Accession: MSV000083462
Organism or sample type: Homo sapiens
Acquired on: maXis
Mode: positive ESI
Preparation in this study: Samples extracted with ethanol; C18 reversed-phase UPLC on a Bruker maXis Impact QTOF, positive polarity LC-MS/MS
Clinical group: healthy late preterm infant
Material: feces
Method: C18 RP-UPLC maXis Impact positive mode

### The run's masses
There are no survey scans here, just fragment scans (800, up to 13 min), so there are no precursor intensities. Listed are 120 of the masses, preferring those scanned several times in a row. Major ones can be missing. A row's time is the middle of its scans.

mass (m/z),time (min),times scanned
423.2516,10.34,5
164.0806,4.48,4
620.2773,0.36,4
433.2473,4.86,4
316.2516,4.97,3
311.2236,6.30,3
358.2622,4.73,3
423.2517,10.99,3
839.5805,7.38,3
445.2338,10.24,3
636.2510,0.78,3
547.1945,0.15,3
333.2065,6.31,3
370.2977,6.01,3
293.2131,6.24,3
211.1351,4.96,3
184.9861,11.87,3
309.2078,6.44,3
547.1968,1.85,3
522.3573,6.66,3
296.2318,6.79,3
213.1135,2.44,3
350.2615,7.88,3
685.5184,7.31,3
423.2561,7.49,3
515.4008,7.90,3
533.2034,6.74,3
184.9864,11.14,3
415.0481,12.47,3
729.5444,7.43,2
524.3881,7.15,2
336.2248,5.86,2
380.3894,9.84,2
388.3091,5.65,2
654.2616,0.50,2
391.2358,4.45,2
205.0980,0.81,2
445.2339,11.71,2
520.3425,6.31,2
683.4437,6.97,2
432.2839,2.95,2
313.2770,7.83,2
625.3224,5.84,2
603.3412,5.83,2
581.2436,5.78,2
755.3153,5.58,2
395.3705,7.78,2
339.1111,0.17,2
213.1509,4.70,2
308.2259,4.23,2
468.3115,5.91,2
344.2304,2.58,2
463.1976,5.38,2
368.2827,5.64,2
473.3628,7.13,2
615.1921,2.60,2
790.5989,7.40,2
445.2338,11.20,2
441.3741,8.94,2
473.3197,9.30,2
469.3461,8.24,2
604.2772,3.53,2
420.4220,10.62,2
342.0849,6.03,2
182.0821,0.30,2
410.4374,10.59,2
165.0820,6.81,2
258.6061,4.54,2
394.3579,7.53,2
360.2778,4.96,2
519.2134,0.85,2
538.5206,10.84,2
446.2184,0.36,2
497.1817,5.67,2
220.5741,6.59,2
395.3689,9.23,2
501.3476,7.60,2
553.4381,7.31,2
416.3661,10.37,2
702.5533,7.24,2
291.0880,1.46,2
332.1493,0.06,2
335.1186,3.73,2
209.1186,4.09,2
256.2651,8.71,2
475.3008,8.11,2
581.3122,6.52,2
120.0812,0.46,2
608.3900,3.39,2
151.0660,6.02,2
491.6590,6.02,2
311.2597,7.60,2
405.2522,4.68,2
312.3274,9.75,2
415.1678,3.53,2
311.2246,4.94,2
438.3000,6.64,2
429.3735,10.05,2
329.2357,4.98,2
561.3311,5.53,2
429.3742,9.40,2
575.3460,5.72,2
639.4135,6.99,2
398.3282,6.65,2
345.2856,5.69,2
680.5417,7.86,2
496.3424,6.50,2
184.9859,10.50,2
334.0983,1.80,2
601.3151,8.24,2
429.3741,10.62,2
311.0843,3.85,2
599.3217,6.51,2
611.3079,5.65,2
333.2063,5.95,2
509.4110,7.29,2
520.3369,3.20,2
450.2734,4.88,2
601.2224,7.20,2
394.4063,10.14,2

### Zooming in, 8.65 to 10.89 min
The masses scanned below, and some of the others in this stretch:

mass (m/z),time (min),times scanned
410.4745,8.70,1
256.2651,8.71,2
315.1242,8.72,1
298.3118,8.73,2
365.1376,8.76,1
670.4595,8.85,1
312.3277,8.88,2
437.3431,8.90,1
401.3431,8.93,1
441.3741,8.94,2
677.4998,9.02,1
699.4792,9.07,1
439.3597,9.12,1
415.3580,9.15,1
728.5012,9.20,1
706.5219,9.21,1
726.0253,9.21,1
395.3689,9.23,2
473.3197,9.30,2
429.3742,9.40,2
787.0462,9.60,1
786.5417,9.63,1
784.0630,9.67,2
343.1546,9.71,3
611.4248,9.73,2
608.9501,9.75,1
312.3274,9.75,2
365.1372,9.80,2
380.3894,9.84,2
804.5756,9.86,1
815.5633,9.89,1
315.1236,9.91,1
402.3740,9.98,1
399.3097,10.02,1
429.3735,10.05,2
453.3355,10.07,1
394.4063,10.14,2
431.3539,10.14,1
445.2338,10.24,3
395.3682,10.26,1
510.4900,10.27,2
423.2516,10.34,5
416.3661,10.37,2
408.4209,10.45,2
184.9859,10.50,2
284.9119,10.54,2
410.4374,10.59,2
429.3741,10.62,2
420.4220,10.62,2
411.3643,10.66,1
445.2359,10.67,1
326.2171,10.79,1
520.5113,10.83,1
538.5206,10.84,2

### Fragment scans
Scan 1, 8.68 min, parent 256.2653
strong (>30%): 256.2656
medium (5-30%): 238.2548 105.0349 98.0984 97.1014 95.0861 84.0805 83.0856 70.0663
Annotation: The ion is C16H34NO+.
Peak formulas, by exact mass:
  70.0663 = C4H8N+
  83.0856 = C6H11+
  84.0805 = C5H10N+
  95.0861 = C7H11+
  97.1014 = C7H13+
  98.0984 = C6H12N+
  238.2548 = C16H32N+
  256.2656 = C16H34NO+ (precursor)

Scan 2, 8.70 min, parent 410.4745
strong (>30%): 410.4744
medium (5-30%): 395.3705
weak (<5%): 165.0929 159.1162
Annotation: Ion formula probably C28H60N+.

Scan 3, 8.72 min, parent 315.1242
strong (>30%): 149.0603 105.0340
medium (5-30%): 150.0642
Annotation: Likely Diethylene glycol dibenzoate, O=C(OCCOCCOC(=O)c1ccccc1)c1ccccc1 or a close isomer (C18H18O5, [M+H]+).
Peak formulas, by exact mass:
  105.0340 = C7H5O+
  149.0603 = C9H9O2+
Candidates for C18H18O5 [M+H]+, with the chance of each:
  Diethylene glycol dibenzoate, O=C(OCCOCCOC(=O)c1ccccc1)c1ccccc1 0.42
  none of these 0.58

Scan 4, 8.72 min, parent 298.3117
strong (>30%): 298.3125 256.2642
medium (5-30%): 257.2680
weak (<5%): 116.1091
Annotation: C19H40NO+; most likely C19H39NO as [M+H]+. No structure assigned. Likely class: Fatty Acyls.
Peak formulas, by exact mass:
  256.2642 = C16H34NO+
  298.3125 = C19H40NO+ (precursor)
Candidates for C19H39NO [M+H]+, with the chance of each:
  Hexadecanoic acid propylamide, CCCCCCCCCCCCCCCC(=O)NCCC 0.15
  Palmitoylisopropylamide, CCCCCCCCCCCCCCCC(=O)NC(C)C 0.09
  none of these 0.76

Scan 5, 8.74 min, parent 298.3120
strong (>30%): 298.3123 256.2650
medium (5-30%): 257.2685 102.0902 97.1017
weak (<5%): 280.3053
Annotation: C19H40NO+; most likely C19H39NO as [M+H]+. No structure assigned.
Peak formulas, by exact mass:
  97.1017 = C7H13+
  256.2650 = C16H34NO+
  298.3123 = C19H40NO+ (precursor)

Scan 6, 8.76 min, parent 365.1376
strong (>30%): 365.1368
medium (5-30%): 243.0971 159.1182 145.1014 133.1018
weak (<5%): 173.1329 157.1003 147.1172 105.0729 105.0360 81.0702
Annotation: Ion formula probably C20H22NaO5+. This scan alone may not settle the call.
Peak formulas, by exact mass:
  81.0702 = C6H9+
  133.1018 = C10H13+
  145.1014 = C11H13+
  147.1172 = C11H15+
  159.1182 = C12H15+
  173.1329 = C13H17+
  365.1368 = C20H22NaO5+ (precursor)

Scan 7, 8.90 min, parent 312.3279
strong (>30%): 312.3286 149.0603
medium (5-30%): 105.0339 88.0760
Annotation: The ion is C20H42NO+. This scan alone may not settle the call.

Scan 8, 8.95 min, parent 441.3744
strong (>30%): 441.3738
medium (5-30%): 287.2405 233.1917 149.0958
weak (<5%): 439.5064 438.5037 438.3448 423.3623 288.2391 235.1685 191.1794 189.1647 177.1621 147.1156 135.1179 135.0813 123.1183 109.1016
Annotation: Tentatively 11-oxo-alpha-amyrin, CC1CCC2(C)CCC3(C)C(=CC(=O)C4C5(C)CCC(O)C(C)(C)C5CCC43C)C2C1C (C30H48O2, [M+H]+). Likely class: Prenol lipids.
Peak formulas, by exact mass:
  109.1016 = C8H13+
  123.1183 = C9H15+
  135.0813 = C9H11O+
  135.1179 = C10H15+
  149.0958 = C10H13O+
  189.1647 = C14H21+
  191.1794 = C14H23+
  233.1917 = C16H25O+
  235.1685 = C15H23O2+
  287.2405 = C20H31O+
  423.3623 = C30H47O+
  441.3738 = C30H49O2+ (precursor)
Candidates for C30H48O2 [M+H]+, with the chance of each:
  11-oxo-alpha-amyrin, CC1CCC2(C)CCC3(C)C(=CC(=O)C4C5(C)CCC(O)C(C)(C)C5CCC43C)C2C1C 0.70
  11-oxo-beta-amyrin, CC1(C)CCC2(C)CCC3(C)C(=CC(=O)C4C5(C)CCC(O)C(C)(C)C5CCC43C)C2C1 0.16
  none of these 0.14

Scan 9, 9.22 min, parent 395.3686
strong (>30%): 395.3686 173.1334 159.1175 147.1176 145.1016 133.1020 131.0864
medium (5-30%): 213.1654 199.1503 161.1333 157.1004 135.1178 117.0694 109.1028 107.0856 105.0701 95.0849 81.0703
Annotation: Ion formula probably C29H47+. Likely class: Steroids and steroid derivatives.
Peak formulas, by exact mass:
  81.0703 = C6H9+
  95.0849 = C7H11+
  105.0701 = C8H9+
  107.0856 = C8H11+
  109.1028 = C8H13+
  117.0694 = C9H9+
  131.0864 = C10H11+
  133.1020 = C10H13+
  135.1178 = C10H15+
  145.1016 = C11H13+
  147.1176 = C11H15+
  159.1175 = C12H15+
  161.1333 = C12H17+
  173.1334 = C13H17+
  199.1503 = C15H19+
  213.1654 = C16H21+
  395.3686 = C29H47+ (precursor)
Candidates, with the chance of each:
  Ikshusterol, CCC(CCC(C)C1CCC2C3C(O)C=C4CC(O)CCC4(C)C3CCC12C)C(C)C as [M+H-2H2O]+ 0.19
  Stigmast-4-ene-3,6-diol, CCC(CCC(C)C1CCC2C3CC(O)C4=CC(O)CCC4(C)C3CCC12C)C(C)C as [M+H-2H2O]+ 0.04
  CCC(CCC(C)C1CCC2C3C=CC4=CC=CCC4(C)C3CCC12C)C(C)C as [M+H]+ 0.04
  none of these 0.73

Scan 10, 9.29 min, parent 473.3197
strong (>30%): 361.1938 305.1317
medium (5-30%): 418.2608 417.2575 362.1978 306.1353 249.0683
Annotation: C29H46O3P+; most likely C29H45O3P as [M+H]+. No structure assigned. Likely class: Benzene and substituted derivatives.
Peak formulas, by exact mass:
  249.0683 = C13H14O3P+
  305.1317 = C17H22O3P+
  361.1938 = C21H30O3P+
  417.2575 = C25H38O3P+
Candidates for C29H45O3P [M+H]+, with the chance of each:
  CC(C)(C)c1ccc(OP(C)(=O)Oc2ccc(C(C)(C)C)cc2C(C)(C)C)c(C(C)(C)C)c1 0.25
  bis(2,4-ditert-butylphenyl) methyl phosphite, COP(Oc1ccc(C(C)(C)C)cc1C(C)(C)C)Oc1ccc(C(C)(C)C)cc1C(C)(C)C 0.14
  Cc1cc(C(C)(C)C)c(OP(O)Oc2ccc(C(C)(C)C)cc2C(C)(C)C)c(C(C)(C)C)c1 0.11
  none of these 0.50

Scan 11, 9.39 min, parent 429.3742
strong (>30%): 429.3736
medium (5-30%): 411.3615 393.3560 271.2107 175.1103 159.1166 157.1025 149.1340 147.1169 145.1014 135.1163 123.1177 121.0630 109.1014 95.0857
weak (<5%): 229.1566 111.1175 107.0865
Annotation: [M+H]+ of C29H48O2; a weak lead is CCC(CCC(C)C1CCC2C3C(=O)C=C4CC(O)CCC4(C)C3CCC12C)C(C)C or something close to it. Likely class: Steroids and steroid derivatives.
Peak formulas, by exact mass:
  95.0857 = C7H11+
  107.0865 = C8H11+
  109.1014 = C8H13+
  111.1175 = C8H15+
  123.1177 = C9H15+
  135.1163 = C10H15+
  145.1014 = C11H13+
  147.1169 = C11H15+
  149.1340 = C11H17+
  157.1025 = C12H13+
  159.1166 = C12H15+
  393.3560 = C29H45+
  411.3615 = C29H47O+
  429.3736 = C29H49O2+ (precursor)
Candidates for C29H48O2 [M+H]+, with the chance of each:
  CCC(CCC(C)C1CCC2C3C(=O)C=C4CC(O)CCC4(C)C3CCC12C)C(C)C 0.24
  6alpha-hydroxystigmast-4-en-3-one, CCC(CCC(C)C1CCC2C3CC(O)C4=CC(=O)CCC4(C)C3CCC12C)C(C)C 0.10
  CCC(CCC(C)C1CCC2C3C(C=O)=C4CC(O)CCC4(C)C3CCC12C)C(C)C 0.05
  none of these 0.61

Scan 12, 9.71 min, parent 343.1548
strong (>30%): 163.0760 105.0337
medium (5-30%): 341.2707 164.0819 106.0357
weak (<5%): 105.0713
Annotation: Tentatively Di(propylene glycol) dibenzoate, CC(COCC(C)OC(=O)c1ccccc1)OC(=O)c1ccccc1 (C20H22O5, [M+H]+). Likely class: Benzene and substituted derivatives.
Peak formulas, by exact mass:
  105.0337 = C7H5O+
  105.0713 = C8H9+
  163.0760 = C10H11O2+
Candidates for C20H22O5 [M+H]+, with the chance of each:
  Di(propylene glycol) dibenzoate, CC(COCC(C)OC(=O)c1ccccc1)OC(=O)c1ccccc1 0.60
  2-(2-benzoyloxypropoxy)propyl benzoate, CC(COC(=O)c1ccccc1)OCC(C)OC(=O)c1ccccc1 0.11
  3-(3-benzoyloxypropoxy)propyl benzoate, O=C(OCCCOCCCOC(=O)c1ccccc1)c1ccccc1 0.10
  2-(1-benzoyloxypropan-2-yloxy)propyl benzoate, CC(COC(=O)c1ccccc1)OC(C)COC(=O)c1ccccc1 0.09
  none of these 0.10

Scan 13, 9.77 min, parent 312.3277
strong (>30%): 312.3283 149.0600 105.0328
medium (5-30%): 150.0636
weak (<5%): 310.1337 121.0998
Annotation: Ion formula probably C20H42NO+. The call may need more than this one scan. Much of the strong signal is not assigned to this ion.

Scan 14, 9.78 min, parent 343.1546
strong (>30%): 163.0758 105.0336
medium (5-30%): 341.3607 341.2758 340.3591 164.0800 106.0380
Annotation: Tentatively Di(propylene glycol) dibenzoate, CC(COCC(C)OC(=O)c1ccccc1)OC(=O)c1ccccc1 (C20H22O5, [M+H]+). Likely class: Benzene and substituted derivatives.
Peak formulas, by exact mass:
  105.0336 = C7H5O+
  163.0758 = C10H11O2+
Candidates for C20H22O5 [M+H]+, with the chance of each:
  Di(propylene glycol) dibenzoate, CC(COCC(C)OC(=O)c1ccccc1)OC(=O)c1ccccc1 0.59
  2-(2-benzoyloxypropoxy)propyl benzoate, CC(COC(=O)c1ccccc1)OCC(C)OC(=O)c1ccccc1 0.11
  3-(3-benzoyloxypropoxy)propyl benzoate, O=C(OCCCOCCCOC(=O)c1ccccc1)c1ccccc1 0.10
  2-(1-benzoyloxypropan-2-yloxy)propyl benzoate, CC(COC(=O)c1ccccc1)OC(C)COC(=O)c1ccccc1 0.09
  none of these 0.11

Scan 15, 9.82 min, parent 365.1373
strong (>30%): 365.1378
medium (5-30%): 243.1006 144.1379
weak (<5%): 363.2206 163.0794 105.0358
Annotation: Ion formula probably C20H22NaO5+. This scan alone may not settle the call.

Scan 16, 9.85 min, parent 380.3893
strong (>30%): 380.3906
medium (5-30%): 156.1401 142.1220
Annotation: The ion is C25H50NO+. This scan alone may not settle the call.
Peak formulas, by exact mass:
  142.1220 = C8H16NO+
  156.1401 = C9H18NO+
  380.3906 = C25H50NO+ (precursor)

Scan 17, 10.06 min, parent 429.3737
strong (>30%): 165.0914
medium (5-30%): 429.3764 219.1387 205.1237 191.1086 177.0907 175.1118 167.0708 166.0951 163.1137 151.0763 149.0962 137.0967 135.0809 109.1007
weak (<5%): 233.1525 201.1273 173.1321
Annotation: C29H49O2+; most likely C29H48O2 as [M+H]+. No structure assigned. Likely class: Prenol lipids.
Peak formulas, by exact mass:
  109.1007 = C8H13+
  135.0809 = C9H11O+
  137.0967 = C9H13O+
  149.0962 = C10H13O+
  151.0763 = C9H11O2+
  163.1137 = C11H15O+
  165.0914 = C10H13O2+
  173.1321 = C13H17+
  175.1118 = C12H15O+
  177.0907 = C11H13O2+
  191.1086 = C12H15O2+
  201.1273 = C14H17O+
  205.1237 = C13H17O2+
  219.1387 = C14H19O2+
  429.3764 = C29H49O2+ (precursor)

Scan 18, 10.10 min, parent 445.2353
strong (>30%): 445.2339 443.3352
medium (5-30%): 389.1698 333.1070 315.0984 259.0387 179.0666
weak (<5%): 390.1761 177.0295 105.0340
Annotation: Ion formula probably C20H39NaO7P+. Much of the strong signal is not assigned to this ion.

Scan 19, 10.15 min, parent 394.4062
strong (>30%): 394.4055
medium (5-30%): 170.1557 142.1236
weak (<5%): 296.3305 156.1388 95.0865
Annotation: C26H52NO+; most likely C26H51NO as [M+H]+. No structure assigned. Likely class: Fatty Acyls.
Peak formulas, by exact mass:
  95.0865 = C7H11+
  142.1236 = C8H16NO+
  156.1388 = C9H18NO+
  170.1557 = C10H20NO+
  296.3305 = C20H42N+
  394.4055 = C26H52NO+ (precursor)
Candidates for C26H51NO [M+H]+, with the chance of each:
  N-butyldocos-13-enamide, CCCCCCCCC=CCCCCCCCCCCCC(=O)NCCCC 0.43
  none of these 0.57

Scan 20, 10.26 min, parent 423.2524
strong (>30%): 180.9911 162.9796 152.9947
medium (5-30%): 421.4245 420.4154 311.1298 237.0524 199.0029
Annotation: Tentatively dibutyl 2-dibutoxyphosphorylbutanedioate, CCCCOC(=O)CC(C(=O)OCCCC)P(=O)(OCCCC)OCCCC (C20H39O7P, [M+H]+).
Peak formulas, by exact mass:
  152.9947 = C3H6O5P+
  162.9796 = C4H4O5P+
  180.9911 = C4H6O6P+
  237.0524 = C8H14O6P+
  311.1298 = C12H24O7P+
Candidates for C20H39O7P [M+H]+, with the chance of each:
  dibutyl 2-dibutoxyphosphorylbutanedioate, CCCCOC(=O)CC(C(=O)OCCCC)P(=O)(OCCCC)OCCCC 0.61
  none of these 0.39

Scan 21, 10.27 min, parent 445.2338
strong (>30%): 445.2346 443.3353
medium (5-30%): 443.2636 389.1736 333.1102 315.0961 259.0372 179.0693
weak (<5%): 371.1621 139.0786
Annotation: Ion formula probably C20H39NaO7P+. Much of the strong signal is not assigned to this ion.

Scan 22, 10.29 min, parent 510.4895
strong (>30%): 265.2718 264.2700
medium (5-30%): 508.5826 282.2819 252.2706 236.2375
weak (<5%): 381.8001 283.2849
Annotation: The fragments point to ceramide: Cer 18:1;O2/14:0, C32H63NO3, [M+H]+. Double-bond positions are not determined.
Peak formulas, by exact mass:
  236.2375 = C16H30N+
  252.2706 = C17H34N+
  264.2700 = C18H34N+
  282.2819 = C18H36NO+

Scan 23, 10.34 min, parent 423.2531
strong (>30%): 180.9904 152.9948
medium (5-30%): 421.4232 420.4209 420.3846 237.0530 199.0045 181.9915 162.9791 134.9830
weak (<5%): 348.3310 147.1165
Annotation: Tentatively dibutyl 2-dibutoxyphosphorylbutanedioate, CCCCOC(=O)CC(C(=O)OCCCC)P(=O)(OCCCC)OCCCC (C20H39O7P, [M+H]+). Likely class: Organic phosphonic acids and derivatives.
Peak formulas, by exact mass:
  147.1165 = C11H15+
  152.9948 = C3H6O5P+
  162.9791 = C4H4O5P+
  180.9904 = C4H6O6P+
  237.0530 = C8H14O6P+
Candidates for C20H39O7P [M+H]+, with the chance of each:
  dibutyl 2-dibutoxyphosphorylbutanedioate, CCCCOC(=O)CC(C(=O)OCCCC)P(=O)(OCCCC)OCCCC 0.62
  none of these 0.38

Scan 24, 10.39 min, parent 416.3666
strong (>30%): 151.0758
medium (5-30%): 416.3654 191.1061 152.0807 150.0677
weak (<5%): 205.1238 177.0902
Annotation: Formula candidates: C26H46N3O+, score 0.53. Top candidate: [M+H]+ of C26H45N3O.

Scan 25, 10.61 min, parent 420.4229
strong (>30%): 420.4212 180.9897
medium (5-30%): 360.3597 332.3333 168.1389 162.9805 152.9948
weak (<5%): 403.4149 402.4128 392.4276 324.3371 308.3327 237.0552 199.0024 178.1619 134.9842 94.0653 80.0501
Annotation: Precursor loses H2O to 402.4128. Fragments with one fitting formula: 80.0501 C5H6N+.

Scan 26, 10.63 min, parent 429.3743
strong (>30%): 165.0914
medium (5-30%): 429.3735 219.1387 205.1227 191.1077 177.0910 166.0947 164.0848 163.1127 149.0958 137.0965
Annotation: The ion is C29H49O2+. Likely class: Prenol lipids.
Peak formulas, by exact mass:
  137.0965 = C9H13O+
  149.0958 = C10H13O+
  163.1127 = C11H15O+
  165.0914 = C10H13O2+
  177.0910 = C11H13O2+
  191.1077 = C12H15O2+
  205.1227 = C13H17O2+
  219.1387 = C14H19O2+
  429.3735 = C29H49O2+ (precursor)
Candidates, with the chance of each:
  Cc1c(C)c2c(c(C)c1O)C=CC(C)(CCCC(C)CCCC(C)CCCC(C)C)O2 as [M+H]+ 0.12
  Tocopherylquinone, CC1=C(C)C(=O)C(CCC(C)(O)CCCC(C)CCCC(C)CCCC(C)C)=C(C)C1=O as [M+H-H2O]+ 0.09
  Cc1c(C)c2c(c(C)c1O)CCC(C)(CCCC(C)CCCC(C)CCCC(C)(C)O)O2 as [M+H-H2O]+ 0.04
  13-hydroxy-alpha-tocopherol, Cc1c(C)c2c(c(C)c1O)CCC(C)(CCCC(C)CCCC(C)CCCC(C)CO)O2 as [M+H-H2O]+ 0.03
  none of these 0.72

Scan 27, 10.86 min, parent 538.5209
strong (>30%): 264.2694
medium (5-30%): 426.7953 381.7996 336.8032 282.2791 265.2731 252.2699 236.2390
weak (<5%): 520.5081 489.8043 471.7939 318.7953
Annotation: Cer 18:1;O2/16:0, C34H67NO3, [M+H]+; ceramide by its class-specific fragments. Double-bond positions are not determined.
Peak formulas, by exact mass:
  236.2390 = C16H30N+
  252.2699 = C17H34N+
  264.2694 = C18H34N+
  282.2791 = C18H36NO+
  520.5081 = C34H66NO2+

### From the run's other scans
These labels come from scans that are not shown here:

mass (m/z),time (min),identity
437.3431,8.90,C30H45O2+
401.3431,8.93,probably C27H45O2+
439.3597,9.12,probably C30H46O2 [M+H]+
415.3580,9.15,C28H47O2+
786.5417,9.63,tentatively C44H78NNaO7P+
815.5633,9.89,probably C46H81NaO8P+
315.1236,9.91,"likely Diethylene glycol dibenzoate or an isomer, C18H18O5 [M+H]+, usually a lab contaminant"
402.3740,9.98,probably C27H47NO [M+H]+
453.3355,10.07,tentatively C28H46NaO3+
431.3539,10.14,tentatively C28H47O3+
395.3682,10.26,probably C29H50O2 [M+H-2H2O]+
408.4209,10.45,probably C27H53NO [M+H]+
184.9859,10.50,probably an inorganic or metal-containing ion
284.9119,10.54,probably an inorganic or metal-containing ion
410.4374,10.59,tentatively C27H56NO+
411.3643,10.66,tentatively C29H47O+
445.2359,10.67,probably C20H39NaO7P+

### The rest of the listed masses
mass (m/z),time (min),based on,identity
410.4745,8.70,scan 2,tentatively C28H60N+
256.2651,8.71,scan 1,C16H34NO+
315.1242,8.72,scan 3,"likely Diethylene glycol dibenzoate or an isomer, C18H18O5 [M+H]+, usually a lab contaminant"
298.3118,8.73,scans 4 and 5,probably C19H39NO [M+H]+
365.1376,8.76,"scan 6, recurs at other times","tentatively C20H22NaO5+ (perhaps background, or a peak's tail)"
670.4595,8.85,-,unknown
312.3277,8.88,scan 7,probably C20H42NO+
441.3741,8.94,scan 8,"tentatively 11-oxo-alpha-amyrin, C30H48O2 [M+H]+"
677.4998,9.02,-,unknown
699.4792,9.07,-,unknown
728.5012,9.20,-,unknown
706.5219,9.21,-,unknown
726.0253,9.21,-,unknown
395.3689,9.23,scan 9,tentatively C29H47+
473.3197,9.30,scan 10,probably C29H45O3P [M+H]+
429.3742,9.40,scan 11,"tentatively CCC(CCC(C)C1CCC2C3C(=O)C=C4CC(O)CCC4(C)C3CCC12C)C(C)C or an isomer, C29H48O2 [M+H]+"
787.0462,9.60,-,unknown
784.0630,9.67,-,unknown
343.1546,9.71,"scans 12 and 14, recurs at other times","tentatively Di(propylene glycol) dibenzoate, C20H22O5 [M+H]+, usually a lab contaminant (perhaps background, or a peak's tail)"
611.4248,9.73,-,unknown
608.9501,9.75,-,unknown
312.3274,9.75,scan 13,tentatively C20H42NO+ (the spectrum may be mixed)
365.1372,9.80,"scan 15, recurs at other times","tentatively C20H22NaO5+ (perhaps background, or a peak's tail)"
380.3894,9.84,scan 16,probably C25H50NO+
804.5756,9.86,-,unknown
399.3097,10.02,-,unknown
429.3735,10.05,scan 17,probably C29H48O2 [M+H]+
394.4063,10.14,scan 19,probably C26H51NO [M+H]+
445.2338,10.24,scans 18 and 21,tentatively C20H39NaO7P+ (the spectrum may be mixed)
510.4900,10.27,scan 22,"Cer 18:1;O2/14:0, C32H63NO3 [M+H]+"
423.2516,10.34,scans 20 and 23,"tentatively dibutyl 2-dibutoxyphosphorylbutanedioate, C20H39O7P [M+H]+, usually a lab contaminant"
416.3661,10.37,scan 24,unknown
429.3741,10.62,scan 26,C29H49O2+
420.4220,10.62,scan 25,unknown
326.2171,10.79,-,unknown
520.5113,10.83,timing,probably [M+H-H2O]+ of the molecule that gives 538.5206 (Cer 18:1;O2/16:0)
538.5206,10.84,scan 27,"Cer 18:1;O2/16:0, C34H67NO3 [M+H]+"

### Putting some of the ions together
- At 10.84 min, 2 masses probably come from one molecule, Cer 18:1;O2/16:0 (C34H67NO3): 538.5206 [M+H]+ and 520.5113 [M+H-H2O]+.